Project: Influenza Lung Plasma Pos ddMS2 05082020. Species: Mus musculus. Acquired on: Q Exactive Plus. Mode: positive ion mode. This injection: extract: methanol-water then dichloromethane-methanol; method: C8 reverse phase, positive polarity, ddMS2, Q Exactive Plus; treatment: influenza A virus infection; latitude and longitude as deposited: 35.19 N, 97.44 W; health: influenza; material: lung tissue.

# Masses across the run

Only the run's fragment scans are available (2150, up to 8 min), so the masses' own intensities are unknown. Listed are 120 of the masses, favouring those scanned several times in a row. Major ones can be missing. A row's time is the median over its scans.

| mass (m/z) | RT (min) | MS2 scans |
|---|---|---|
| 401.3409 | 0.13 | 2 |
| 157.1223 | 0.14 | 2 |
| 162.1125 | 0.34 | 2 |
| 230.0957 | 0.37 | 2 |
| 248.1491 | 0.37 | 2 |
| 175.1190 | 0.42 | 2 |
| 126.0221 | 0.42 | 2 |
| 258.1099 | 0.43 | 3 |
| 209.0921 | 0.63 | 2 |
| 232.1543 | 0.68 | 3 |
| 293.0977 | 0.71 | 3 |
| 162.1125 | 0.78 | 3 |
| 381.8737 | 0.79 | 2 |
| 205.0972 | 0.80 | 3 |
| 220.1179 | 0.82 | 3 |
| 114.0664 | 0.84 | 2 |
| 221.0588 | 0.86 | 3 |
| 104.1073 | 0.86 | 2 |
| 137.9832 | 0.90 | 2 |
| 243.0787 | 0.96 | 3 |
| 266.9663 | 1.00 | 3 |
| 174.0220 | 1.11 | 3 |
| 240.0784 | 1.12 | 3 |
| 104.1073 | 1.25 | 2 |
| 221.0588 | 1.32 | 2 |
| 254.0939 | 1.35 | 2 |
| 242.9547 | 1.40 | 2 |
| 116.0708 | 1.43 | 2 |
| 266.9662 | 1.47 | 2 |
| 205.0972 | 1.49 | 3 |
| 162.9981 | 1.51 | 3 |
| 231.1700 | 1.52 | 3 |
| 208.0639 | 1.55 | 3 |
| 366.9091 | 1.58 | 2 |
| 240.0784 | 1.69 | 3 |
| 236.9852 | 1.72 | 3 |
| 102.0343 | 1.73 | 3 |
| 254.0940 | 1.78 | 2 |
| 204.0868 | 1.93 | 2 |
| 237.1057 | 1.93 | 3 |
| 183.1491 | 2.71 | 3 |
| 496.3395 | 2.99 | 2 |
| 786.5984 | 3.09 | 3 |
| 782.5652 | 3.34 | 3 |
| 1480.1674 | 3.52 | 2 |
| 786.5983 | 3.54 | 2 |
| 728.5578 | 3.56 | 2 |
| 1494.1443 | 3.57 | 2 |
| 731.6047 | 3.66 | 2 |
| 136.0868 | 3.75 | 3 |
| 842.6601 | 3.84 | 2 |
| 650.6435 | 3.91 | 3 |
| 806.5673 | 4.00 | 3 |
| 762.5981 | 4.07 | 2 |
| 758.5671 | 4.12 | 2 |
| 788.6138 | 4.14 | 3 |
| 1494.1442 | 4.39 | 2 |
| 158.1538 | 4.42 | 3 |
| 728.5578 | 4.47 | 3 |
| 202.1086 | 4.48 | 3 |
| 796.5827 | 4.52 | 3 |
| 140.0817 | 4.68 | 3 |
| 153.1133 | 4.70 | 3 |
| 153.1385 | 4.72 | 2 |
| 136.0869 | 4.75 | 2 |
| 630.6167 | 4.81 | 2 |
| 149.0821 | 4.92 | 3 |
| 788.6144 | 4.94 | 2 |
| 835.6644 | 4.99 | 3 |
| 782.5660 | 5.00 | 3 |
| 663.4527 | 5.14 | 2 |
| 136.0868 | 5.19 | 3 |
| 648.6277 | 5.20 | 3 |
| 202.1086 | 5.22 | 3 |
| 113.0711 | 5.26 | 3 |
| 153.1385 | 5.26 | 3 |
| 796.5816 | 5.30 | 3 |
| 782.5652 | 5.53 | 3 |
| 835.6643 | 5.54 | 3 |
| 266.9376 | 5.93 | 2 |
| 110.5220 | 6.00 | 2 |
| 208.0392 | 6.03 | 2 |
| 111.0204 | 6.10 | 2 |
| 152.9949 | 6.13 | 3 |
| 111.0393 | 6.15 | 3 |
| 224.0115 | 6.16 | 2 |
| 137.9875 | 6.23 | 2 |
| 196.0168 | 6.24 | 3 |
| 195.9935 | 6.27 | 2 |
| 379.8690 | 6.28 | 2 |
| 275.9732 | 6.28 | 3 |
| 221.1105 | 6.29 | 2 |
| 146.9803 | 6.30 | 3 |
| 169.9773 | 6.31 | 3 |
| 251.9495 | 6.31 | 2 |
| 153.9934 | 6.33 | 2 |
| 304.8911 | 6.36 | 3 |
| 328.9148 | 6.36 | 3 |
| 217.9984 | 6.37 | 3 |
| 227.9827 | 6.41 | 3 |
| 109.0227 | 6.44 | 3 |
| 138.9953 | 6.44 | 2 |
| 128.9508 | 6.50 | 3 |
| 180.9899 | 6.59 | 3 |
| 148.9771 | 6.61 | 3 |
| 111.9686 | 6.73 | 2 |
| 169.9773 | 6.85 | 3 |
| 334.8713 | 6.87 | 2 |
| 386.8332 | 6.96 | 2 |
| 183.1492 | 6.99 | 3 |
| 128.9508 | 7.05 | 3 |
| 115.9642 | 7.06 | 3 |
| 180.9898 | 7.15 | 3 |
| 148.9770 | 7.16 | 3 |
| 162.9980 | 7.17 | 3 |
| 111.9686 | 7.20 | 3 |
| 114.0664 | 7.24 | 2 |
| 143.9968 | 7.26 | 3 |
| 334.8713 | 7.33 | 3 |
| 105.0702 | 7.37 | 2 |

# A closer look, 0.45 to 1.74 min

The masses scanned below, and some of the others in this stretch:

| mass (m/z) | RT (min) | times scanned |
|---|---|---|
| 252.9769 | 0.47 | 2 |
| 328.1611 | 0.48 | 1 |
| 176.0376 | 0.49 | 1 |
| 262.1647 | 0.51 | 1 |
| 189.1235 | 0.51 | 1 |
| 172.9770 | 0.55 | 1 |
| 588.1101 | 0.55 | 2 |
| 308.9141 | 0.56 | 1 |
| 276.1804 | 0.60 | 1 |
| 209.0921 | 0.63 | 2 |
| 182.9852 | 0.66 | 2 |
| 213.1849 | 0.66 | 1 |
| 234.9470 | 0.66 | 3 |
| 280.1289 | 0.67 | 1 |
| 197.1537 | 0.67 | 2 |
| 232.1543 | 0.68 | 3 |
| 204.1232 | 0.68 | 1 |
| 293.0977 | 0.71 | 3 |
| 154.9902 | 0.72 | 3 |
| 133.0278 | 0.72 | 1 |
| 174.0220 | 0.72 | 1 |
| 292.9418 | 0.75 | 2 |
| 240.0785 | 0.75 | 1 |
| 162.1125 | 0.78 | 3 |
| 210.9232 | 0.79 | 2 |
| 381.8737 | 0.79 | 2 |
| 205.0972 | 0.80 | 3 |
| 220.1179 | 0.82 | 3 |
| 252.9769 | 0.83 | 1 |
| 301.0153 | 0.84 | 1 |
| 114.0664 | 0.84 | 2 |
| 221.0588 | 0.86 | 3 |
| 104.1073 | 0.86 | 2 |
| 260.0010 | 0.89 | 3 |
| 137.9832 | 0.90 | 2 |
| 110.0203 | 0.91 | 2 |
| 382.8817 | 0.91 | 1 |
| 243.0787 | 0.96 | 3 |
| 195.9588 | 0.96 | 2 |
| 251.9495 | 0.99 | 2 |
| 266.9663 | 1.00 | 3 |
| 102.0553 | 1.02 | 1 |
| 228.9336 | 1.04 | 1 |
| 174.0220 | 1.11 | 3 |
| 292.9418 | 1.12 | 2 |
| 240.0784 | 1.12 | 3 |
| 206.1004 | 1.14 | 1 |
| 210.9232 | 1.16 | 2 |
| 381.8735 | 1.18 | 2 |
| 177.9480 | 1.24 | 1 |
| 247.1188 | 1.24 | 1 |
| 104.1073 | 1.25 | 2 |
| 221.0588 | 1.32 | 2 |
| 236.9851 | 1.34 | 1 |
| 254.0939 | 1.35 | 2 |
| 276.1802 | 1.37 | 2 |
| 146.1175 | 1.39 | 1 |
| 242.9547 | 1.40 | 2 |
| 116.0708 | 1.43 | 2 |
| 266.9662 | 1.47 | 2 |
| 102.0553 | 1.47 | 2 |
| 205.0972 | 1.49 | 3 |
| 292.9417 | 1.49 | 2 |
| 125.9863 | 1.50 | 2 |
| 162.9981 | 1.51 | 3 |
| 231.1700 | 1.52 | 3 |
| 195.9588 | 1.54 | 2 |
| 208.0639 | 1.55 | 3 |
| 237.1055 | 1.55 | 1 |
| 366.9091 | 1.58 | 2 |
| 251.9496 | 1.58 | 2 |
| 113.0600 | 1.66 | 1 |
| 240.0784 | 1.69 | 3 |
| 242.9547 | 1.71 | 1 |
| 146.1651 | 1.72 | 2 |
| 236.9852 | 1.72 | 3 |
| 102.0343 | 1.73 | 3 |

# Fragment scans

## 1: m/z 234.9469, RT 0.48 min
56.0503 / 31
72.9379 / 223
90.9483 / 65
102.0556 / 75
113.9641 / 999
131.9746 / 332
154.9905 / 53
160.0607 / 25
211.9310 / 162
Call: Likely inorganic or metal-containing ion. (p = 0.80)

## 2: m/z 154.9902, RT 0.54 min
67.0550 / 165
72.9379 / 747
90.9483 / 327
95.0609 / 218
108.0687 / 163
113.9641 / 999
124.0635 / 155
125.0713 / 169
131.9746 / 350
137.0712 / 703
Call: Likely iron adduct ion: FeC4H7N2O+. (p = 0.90)

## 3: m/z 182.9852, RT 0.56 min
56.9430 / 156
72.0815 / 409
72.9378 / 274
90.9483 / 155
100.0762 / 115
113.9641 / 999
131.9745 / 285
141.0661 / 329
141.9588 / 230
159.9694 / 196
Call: Likely iron adduct ion: FeC5H7N2O2+. (p = 0.82)

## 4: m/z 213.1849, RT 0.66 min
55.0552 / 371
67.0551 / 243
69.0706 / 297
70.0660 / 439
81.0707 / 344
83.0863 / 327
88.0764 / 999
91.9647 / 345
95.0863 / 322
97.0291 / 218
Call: Low-mass fragments fit 95.0863 C7H11+, 83.0863 C6H11+, 81.0707 C6H9+, 69.0706 C5H9+, 67.0551 C5H7+, 55.0552 C4H7+.

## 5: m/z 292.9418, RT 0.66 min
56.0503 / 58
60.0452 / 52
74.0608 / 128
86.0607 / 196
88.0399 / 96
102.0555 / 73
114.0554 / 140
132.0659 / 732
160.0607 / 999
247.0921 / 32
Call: Low-mass fragments fit 88.0399 C3H6NO2+, 86.0607 C4H8NO+, 74.0608 C3H8NO+, 60.0452 C2H6NO+, 56.0503 C3H6N+.

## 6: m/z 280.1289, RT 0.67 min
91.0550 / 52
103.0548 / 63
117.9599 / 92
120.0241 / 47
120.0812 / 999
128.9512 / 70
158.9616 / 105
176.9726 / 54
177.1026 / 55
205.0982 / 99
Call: Ion C13H18N3O4+, likely [M+H]+ of C13H17N3O4; structure open. (p = 0.94).
Peak formulas, by exact mass: 91.0550 C7H7+; 103.0548 C8H7+; 120.0812 C8H10N+; 177.1026 C10H13N2O+; 205.0982 C11H13N2O2+ (C2H5NO2 lost)
Possible structures for C13H17N3O4 [M+H]+ (probability): 26% Gly-Phe-Gly, NCC(=O)NC(Cc1ccccc1)C(=O)NCC(=O)O; 74% other

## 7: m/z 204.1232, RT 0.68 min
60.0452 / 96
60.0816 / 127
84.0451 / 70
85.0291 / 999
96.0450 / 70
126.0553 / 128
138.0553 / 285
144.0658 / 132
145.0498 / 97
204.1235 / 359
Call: Tentatively Acetylcarnitine, CC(=O)OC(CC(=O)O)C[N+](C)(C)C or a related isomer (C9H18NO4, [M]+). (p = 0.58). Likely class: Fatty Acyls.
Peak formulas, by exact mass: 60.0452 C2H6NO+; 60.0816 C3H10N+; 84.0451 C4H6NO+; 85.0291 C4H5O2+; 96.0450 C5H6NO+; 126.0553 C6H8NO2+; 138.0553 C7H8NO2+; 144.0658 C6H10NO3+ (C3H8O lost); 145.0498 C6H9O4+ (C3H9N lost); 204.1235 precursor

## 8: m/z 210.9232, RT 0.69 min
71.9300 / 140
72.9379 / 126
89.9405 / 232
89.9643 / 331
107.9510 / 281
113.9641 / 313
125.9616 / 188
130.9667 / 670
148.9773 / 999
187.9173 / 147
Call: Likely inorganic or metal-containing ion. (p = 0.80)

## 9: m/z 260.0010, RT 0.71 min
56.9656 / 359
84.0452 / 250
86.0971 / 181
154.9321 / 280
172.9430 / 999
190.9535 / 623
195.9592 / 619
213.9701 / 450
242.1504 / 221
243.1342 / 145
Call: Likely inorganic or metal-containing ion. (p = 0.80)

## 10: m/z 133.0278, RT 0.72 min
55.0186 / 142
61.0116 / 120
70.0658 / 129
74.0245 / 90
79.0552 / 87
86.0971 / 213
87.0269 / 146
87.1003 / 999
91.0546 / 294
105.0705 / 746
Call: Low-mass fragments fit 70.0658 C4H8N+, 55.0186 C3H3O+.

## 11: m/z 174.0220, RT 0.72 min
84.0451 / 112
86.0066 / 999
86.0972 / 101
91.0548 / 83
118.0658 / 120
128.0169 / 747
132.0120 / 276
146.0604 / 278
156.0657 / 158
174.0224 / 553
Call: Tentative composition C6H8NO3S+. (p = 0.59).
Peak formulas, by exact mass: 84.0451 C4H6NO+ (C2H2O2S lost); 86.0066 C3H4NS+ (C3H4O3 lost); 128.0169 C5H6NOS+ (CH2O2 lost); 132.0120 C4H6NO2S+ (C2H2O lost); 174.0224 precursor
Possible structures for C6H7NO3S [M+H]+ (probability): 14% CC(=O)C1=NC(C(=O)O)CS1 (in silico); 86% other

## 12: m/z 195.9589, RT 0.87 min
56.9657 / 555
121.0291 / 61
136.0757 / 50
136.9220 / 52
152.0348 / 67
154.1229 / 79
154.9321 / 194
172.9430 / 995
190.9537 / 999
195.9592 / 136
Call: Likely inorganic or metal-containing ion. (p = 0.80)

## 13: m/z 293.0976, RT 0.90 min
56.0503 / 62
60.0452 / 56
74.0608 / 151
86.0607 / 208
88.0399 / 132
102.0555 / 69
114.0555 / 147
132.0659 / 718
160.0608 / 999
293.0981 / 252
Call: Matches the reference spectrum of EDTA. Formula C10H16N2O8, ion [M+H]+, structure C(=O)(O)CN(CCN(CC(=O)O)CC(=O)O)CC(=O)O. (Carboxylic acids and derivatives).
Peak formulas, by exact mass: 56.0503 C3H6N+; 60.0452 C2H6NO+; 74.0608 C3H8NO+; 86.0607 C4H8NO+; 88.0399 C3H6NO2+; 102.0555 C4H8NO2+; 114.0555 C5H8NO2+; 132.0659 C5H10NO3+; 160.0608 C6H10NO4+ (piece *CCN(CC(=O)O)CC(=O)O); 293.0981 precursor

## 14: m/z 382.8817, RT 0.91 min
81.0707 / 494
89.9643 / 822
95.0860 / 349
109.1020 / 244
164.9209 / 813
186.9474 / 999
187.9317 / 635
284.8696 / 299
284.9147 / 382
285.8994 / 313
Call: Low-mass fragments fit 109.1020 C8H13+, 95.0860 C7H11+, 81.0707 C6H9+.

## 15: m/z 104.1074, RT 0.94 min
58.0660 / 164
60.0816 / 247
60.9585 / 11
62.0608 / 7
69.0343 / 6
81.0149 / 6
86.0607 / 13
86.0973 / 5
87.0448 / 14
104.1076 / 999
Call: [M]+ of C5H14NO: Choline, C[N+](C)(C)CCO. (p = 0.92). Likely class: Organonitrogen compounds.
Peak formulas, by exact mass: 58.0660 C3H8N+ dimethyliminium; 60.0816 C3H10N+ protonated trimethylamine; 104.1076 precursor
Possible structures for C5H14NO [M]+ (probability): 92% Choline, C[N+](C)(C)CCO; 8% other

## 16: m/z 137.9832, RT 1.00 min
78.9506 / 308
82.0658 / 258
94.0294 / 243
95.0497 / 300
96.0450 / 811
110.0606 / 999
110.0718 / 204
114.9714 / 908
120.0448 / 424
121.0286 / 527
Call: No annotation.

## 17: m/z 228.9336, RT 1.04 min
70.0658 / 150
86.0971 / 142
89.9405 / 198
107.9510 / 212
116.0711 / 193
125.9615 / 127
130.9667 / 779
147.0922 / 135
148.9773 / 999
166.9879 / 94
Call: Likely iron adduct ion: FeC2H7NO6S+. (p = 0.72)

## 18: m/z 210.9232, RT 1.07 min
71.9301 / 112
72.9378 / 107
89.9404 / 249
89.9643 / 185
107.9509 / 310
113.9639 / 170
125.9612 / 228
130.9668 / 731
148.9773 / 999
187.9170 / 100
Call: Likely inorganic or metal-containing ion. (p = 0.80)

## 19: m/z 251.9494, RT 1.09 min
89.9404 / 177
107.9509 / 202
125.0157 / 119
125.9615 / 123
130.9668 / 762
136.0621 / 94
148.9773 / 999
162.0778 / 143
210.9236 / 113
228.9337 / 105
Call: Likely inorganic or metal-containing ion. (p = 0.80)

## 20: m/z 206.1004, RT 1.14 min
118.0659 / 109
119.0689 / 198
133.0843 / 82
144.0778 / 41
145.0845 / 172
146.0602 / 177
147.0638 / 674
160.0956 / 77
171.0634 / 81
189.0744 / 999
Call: Likely magnesium adduct ion: MgC8H17NO2Na+. (p = 0.74)

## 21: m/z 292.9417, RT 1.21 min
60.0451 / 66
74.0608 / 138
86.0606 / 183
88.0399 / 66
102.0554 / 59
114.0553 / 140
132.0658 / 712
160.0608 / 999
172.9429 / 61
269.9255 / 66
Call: Low-mass fragments fit 88.0399 C3H6NO2+, 86.0606 C4H8NO+, 74.0608 C3H8NO+, 60.0451 C2H6NO+.

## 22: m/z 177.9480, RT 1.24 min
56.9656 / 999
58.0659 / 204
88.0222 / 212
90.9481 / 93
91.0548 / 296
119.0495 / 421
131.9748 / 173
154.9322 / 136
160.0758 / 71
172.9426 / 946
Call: Likely inorganic or metal-containing ion. (p = 0.80)

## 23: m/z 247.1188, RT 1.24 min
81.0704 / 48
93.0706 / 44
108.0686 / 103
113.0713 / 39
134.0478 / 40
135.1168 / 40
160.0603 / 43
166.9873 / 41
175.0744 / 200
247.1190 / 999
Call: Tentative composition C12H15N4O2+. The call may need more than this one scan. (p = 0.59).
Peak formulas, by exact mass: 81.0704 C6H9+; 93.0706 C7H9+; 108.0686 C6H8N2+•; 113.0713 C5H9N2O+; 134.0478 C7H6N2O+•; 135.1168 C10H15+; 175.0744 C9H9N3O+•; 247.1190 precursor

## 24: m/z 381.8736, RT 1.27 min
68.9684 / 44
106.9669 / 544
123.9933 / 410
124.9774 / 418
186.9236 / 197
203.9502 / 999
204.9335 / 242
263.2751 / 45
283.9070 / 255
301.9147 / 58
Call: Likely inorganic or metal-containing ion. (p = 0.80)

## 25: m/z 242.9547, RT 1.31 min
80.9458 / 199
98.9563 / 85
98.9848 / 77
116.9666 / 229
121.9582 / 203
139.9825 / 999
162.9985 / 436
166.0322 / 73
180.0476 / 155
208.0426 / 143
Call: Losses from the precursor: SO3 to 162.9985.

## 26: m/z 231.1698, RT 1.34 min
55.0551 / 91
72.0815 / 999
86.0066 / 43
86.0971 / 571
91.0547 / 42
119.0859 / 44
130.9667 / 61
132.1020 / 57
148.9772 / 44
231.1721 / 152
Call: Formula C11H22N2O3, ion [M+H]+. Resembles ValylIsoleucine (CCC(C)C(NC(=O)C(N)C(C)C)C(=O)O) but not peak for peak; possibly an isomer. Belongs to Carboxylic acids and derivatives.
Peak formulas, by exact mass: 55.0551 C4H7+; 72.0815 C4H10N+; 86.0971 C5H12N+; 132.1020 C6H14NO2+ (C5H9NO lost); 231.1721 precursor

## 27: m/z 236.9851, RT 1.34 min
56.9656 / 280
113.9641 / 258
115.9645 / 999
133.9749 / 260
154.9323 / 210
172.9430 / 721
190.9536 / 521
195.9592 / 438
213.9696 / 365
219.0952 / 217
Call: Likely inorganic or metal-containing ion. (p = 0.80)

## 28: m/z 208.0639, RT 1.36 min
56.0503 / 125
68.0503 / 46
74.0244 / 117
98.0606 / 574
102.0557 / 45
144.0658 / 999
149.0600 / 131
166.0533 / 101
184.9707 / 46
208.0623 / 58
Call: The ion is C7H14NO4S+. (p = 1.00). Likely class: Carboxylic acids and derivatives.
Peak formulas, by exact mass: 56.0503 C3H6N+; 68.0503 C4H6N+; 74.0244 C2H4NO2+; 98.0606 C5H8NO+; 102.0557 C4H8NO2+; 144.0658 C6H10NO3+ (CH4OS lost); 166.0533 C5H12NO3S+ (C2H2O lost)

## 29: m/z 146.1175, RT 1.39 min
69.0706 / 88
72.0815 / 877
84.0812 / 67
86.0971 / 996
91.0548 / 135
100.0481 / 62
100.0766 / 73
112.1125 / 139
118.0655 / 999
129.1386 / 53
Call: The ion is C7H16NO2+. (p = 1.00). Likely class: Carboxylic acids and derivatives.
Peak formulas, by exact mass: 69.0706 C5H9+ (C2H7NO2 lost); 72.0815 C4H10N+ (C3H6O2 lost); 84.0812 C5H10N+ (C2H6O2 lost); 86.0971 C5H12N+ (C2H4O2 lost); 100.0766 C5H10NO+ (C2H6O lost)

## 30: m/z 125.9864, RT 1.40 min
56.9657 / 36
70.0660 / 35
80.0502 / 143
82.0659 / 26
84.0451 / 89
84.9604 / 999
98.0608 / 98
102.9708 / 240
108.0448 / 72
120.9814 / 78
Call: Likely calcium adduct ion: CaC3H4NO2+. (p = 0.65)

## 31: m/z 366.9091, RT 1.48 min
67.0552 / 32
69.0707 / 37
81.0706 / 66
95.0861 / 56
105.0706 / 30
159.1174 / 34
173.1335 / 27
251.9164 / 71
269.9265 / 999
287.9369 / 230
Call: Low-mass fragments fit 95.0861 C7H11+, 81.0706 C6H9+.

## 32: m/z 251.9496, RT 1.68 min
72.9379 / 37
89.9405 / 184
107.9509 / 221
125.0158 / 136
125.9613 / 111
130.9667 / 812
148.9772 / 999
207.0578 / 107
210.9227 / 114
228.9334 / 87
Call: Likely inorganic or metal-containing ion. (p = 0.80)

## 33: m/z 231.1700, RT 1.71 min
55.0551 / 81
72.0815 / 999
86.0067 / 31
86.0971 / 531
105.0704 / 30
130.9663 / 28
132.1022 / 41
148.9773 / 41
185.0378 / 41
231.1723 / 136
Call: Formula C11H22N2O3, ion [M+H]+. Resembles ValylIsoleucine (CCC(C)C(NC(=O)C(N)C(C)C)C(=O)O) but not peak for peak; possibly an isomer. (Carboxylic acids and derivatives).
Peak formulas, by exact mass: 55.0551 C4H7+; 72.0815 C4H10N+; 86.0971 C5H12N+; 132.1022 C6H14NO2+ (C5H9NO lost); 231.1723 precursor

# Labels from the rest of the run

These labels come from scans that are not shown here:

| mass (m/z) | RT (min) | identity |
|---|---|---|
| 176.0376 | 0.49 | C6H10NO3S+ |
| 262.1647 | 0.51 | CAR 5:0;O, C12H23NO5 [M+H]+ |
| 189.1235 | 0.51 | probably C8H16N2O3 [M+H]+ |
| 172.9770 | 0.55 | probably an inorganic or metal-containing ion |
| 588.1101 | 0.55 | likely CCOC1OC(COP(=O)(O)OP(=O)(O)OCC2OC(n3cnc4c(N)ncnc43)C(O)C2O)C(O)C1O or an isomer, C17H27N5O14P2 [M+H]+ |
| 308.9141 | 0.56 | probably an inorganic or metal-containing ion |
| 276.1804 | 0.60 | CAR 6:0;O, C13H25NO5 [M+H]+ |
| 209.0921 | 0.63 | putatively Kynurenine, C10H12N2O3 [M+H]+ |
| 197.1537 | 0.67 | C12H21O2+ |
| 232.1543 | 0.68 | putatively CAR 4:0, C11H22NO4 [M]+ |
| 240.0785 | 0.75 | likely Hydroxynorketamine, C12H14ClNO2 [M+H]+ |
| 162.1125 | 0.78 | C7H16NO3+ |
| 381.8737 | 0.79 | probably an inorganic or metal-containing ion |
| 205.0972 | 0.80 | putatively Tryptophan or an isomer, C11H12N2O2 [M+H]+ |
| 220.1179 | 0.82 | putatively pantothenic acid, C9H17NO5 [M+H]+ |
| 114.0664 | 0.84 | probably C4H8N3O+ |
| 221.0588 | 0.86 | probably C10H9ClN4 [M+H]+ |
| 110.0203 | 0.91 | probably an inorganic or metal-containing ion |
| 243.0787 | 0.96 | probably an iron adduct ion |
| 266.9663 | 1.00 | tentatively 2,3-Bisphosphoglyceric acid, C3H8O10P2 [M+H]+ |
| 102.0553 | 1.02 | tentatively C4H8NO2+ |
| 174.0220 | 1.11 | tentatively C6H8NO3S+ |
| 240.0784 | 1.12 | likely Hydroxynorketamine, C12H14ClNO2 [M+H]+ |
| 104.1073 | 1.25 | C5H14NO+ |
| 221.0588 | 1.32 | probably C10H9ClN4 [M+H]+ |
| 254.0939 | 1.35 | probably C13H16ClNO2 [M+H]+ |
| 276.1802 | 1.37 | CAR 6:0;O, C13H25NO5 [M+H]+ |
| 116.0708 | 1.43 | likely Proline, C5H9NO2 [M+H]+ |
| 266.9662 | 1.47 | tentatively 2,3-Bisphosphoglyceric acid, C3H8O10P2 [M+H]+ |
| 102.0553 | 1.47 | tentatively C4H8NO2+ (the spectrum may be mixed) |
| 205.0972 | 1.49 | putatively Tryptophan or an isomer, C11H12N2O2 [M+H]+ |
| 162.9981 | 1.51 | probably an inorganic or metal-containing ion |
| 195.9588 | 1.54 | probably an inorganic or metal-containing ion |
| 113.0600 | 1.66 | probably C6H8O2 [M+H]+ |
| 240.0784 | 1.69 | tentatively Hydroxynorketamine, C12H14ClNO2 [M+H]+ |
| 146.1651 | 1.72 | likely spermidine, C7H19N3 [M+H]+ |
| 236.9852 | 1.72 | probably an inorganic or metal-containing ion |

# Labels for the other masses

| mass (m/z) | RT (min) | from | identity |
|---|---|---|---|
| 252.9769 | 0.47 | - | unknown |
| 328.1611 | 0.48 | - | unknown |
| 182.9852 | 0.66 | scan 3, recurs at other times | probably an iron adduct ion (perhaps background, or a peak's tail) |
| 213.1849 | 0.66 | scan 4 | unknown |
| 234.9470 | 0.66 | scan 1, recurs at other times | probably an inorganic or metal-containing ion (perhaps background, or a peak's tail) |
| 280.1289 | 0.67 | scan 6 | probably C13H17N3O4 [M+H]+ |
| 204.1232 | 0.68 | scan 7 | tentatively Acetylcarnitine or an isomer, C9H18NO4 [M]+ |
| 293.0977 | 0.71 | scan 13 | putatively EDTA, C10H16N2O8 [M+H]+, usually a lab contaminant |
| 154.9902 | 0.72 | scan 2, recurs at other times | probably an iron adduct ion (perhaps background, or a peak's tail) |
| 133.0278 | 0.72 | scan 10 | unknown |
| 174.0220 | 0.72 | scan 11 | tentatively C6H8NO3S+ |
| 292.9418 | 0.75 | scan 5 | unknown |
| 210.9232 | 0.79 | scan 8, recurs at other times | probably an inorganic or metal-containing ion (perhaps background, or a peak's tail) |
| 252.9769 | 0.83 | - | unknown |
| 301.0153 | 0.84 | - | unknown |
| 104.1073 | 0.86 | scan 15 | Choline, C5H14NO [M]+ |
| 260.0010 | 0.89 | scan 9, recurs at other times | probably an inorganic or metal-containing ion (perhaps background, or a peak's tail) |
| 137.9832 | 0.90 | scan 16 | unknown |
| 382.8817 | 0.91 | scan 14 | unknown |
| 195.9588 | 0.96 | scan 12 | probably an inorganic or metal-containing ion |
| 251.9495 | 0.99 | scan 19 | probably an inorganic or metal-containing ion |
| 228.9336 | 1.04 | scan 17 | probably an iron adduct ion |
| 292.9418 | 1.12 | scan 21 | unknown |
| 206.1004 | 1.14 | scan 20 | probably a magnesium adduct ion |
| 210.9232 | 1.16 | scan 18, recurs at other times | probably an inorganic or metal-containing ion (perhaps background, or a peak's tail) |
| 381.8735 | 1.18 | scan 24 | probably an inorganic or metal-containing ion |
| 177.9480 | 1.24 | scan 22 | probably an inorganic or metal-containing ion |
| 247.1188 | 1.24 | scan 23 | tentatively C12H15N4O2+ |
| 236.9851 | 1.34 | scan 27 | probably an inorganic or metal-containing ion |
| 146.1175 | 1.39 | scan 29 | C7H16NO2+ |
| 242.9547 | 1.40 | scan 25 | unknown |
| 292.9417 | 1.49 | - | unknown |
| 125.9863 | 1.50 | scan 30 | probably a calcium adduct ion |
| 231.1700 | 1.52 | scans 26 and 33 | tentatively ValylIsoleucine or an isomer, C11H22N2O3 [M+H]+ |
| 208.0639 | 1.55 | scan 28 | C7H14NO4S+ |
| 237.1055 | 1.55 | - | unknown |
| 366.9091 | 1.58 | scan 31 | unknown |
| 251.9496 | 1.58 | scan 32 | probably an inorganic or metal-containing ion |
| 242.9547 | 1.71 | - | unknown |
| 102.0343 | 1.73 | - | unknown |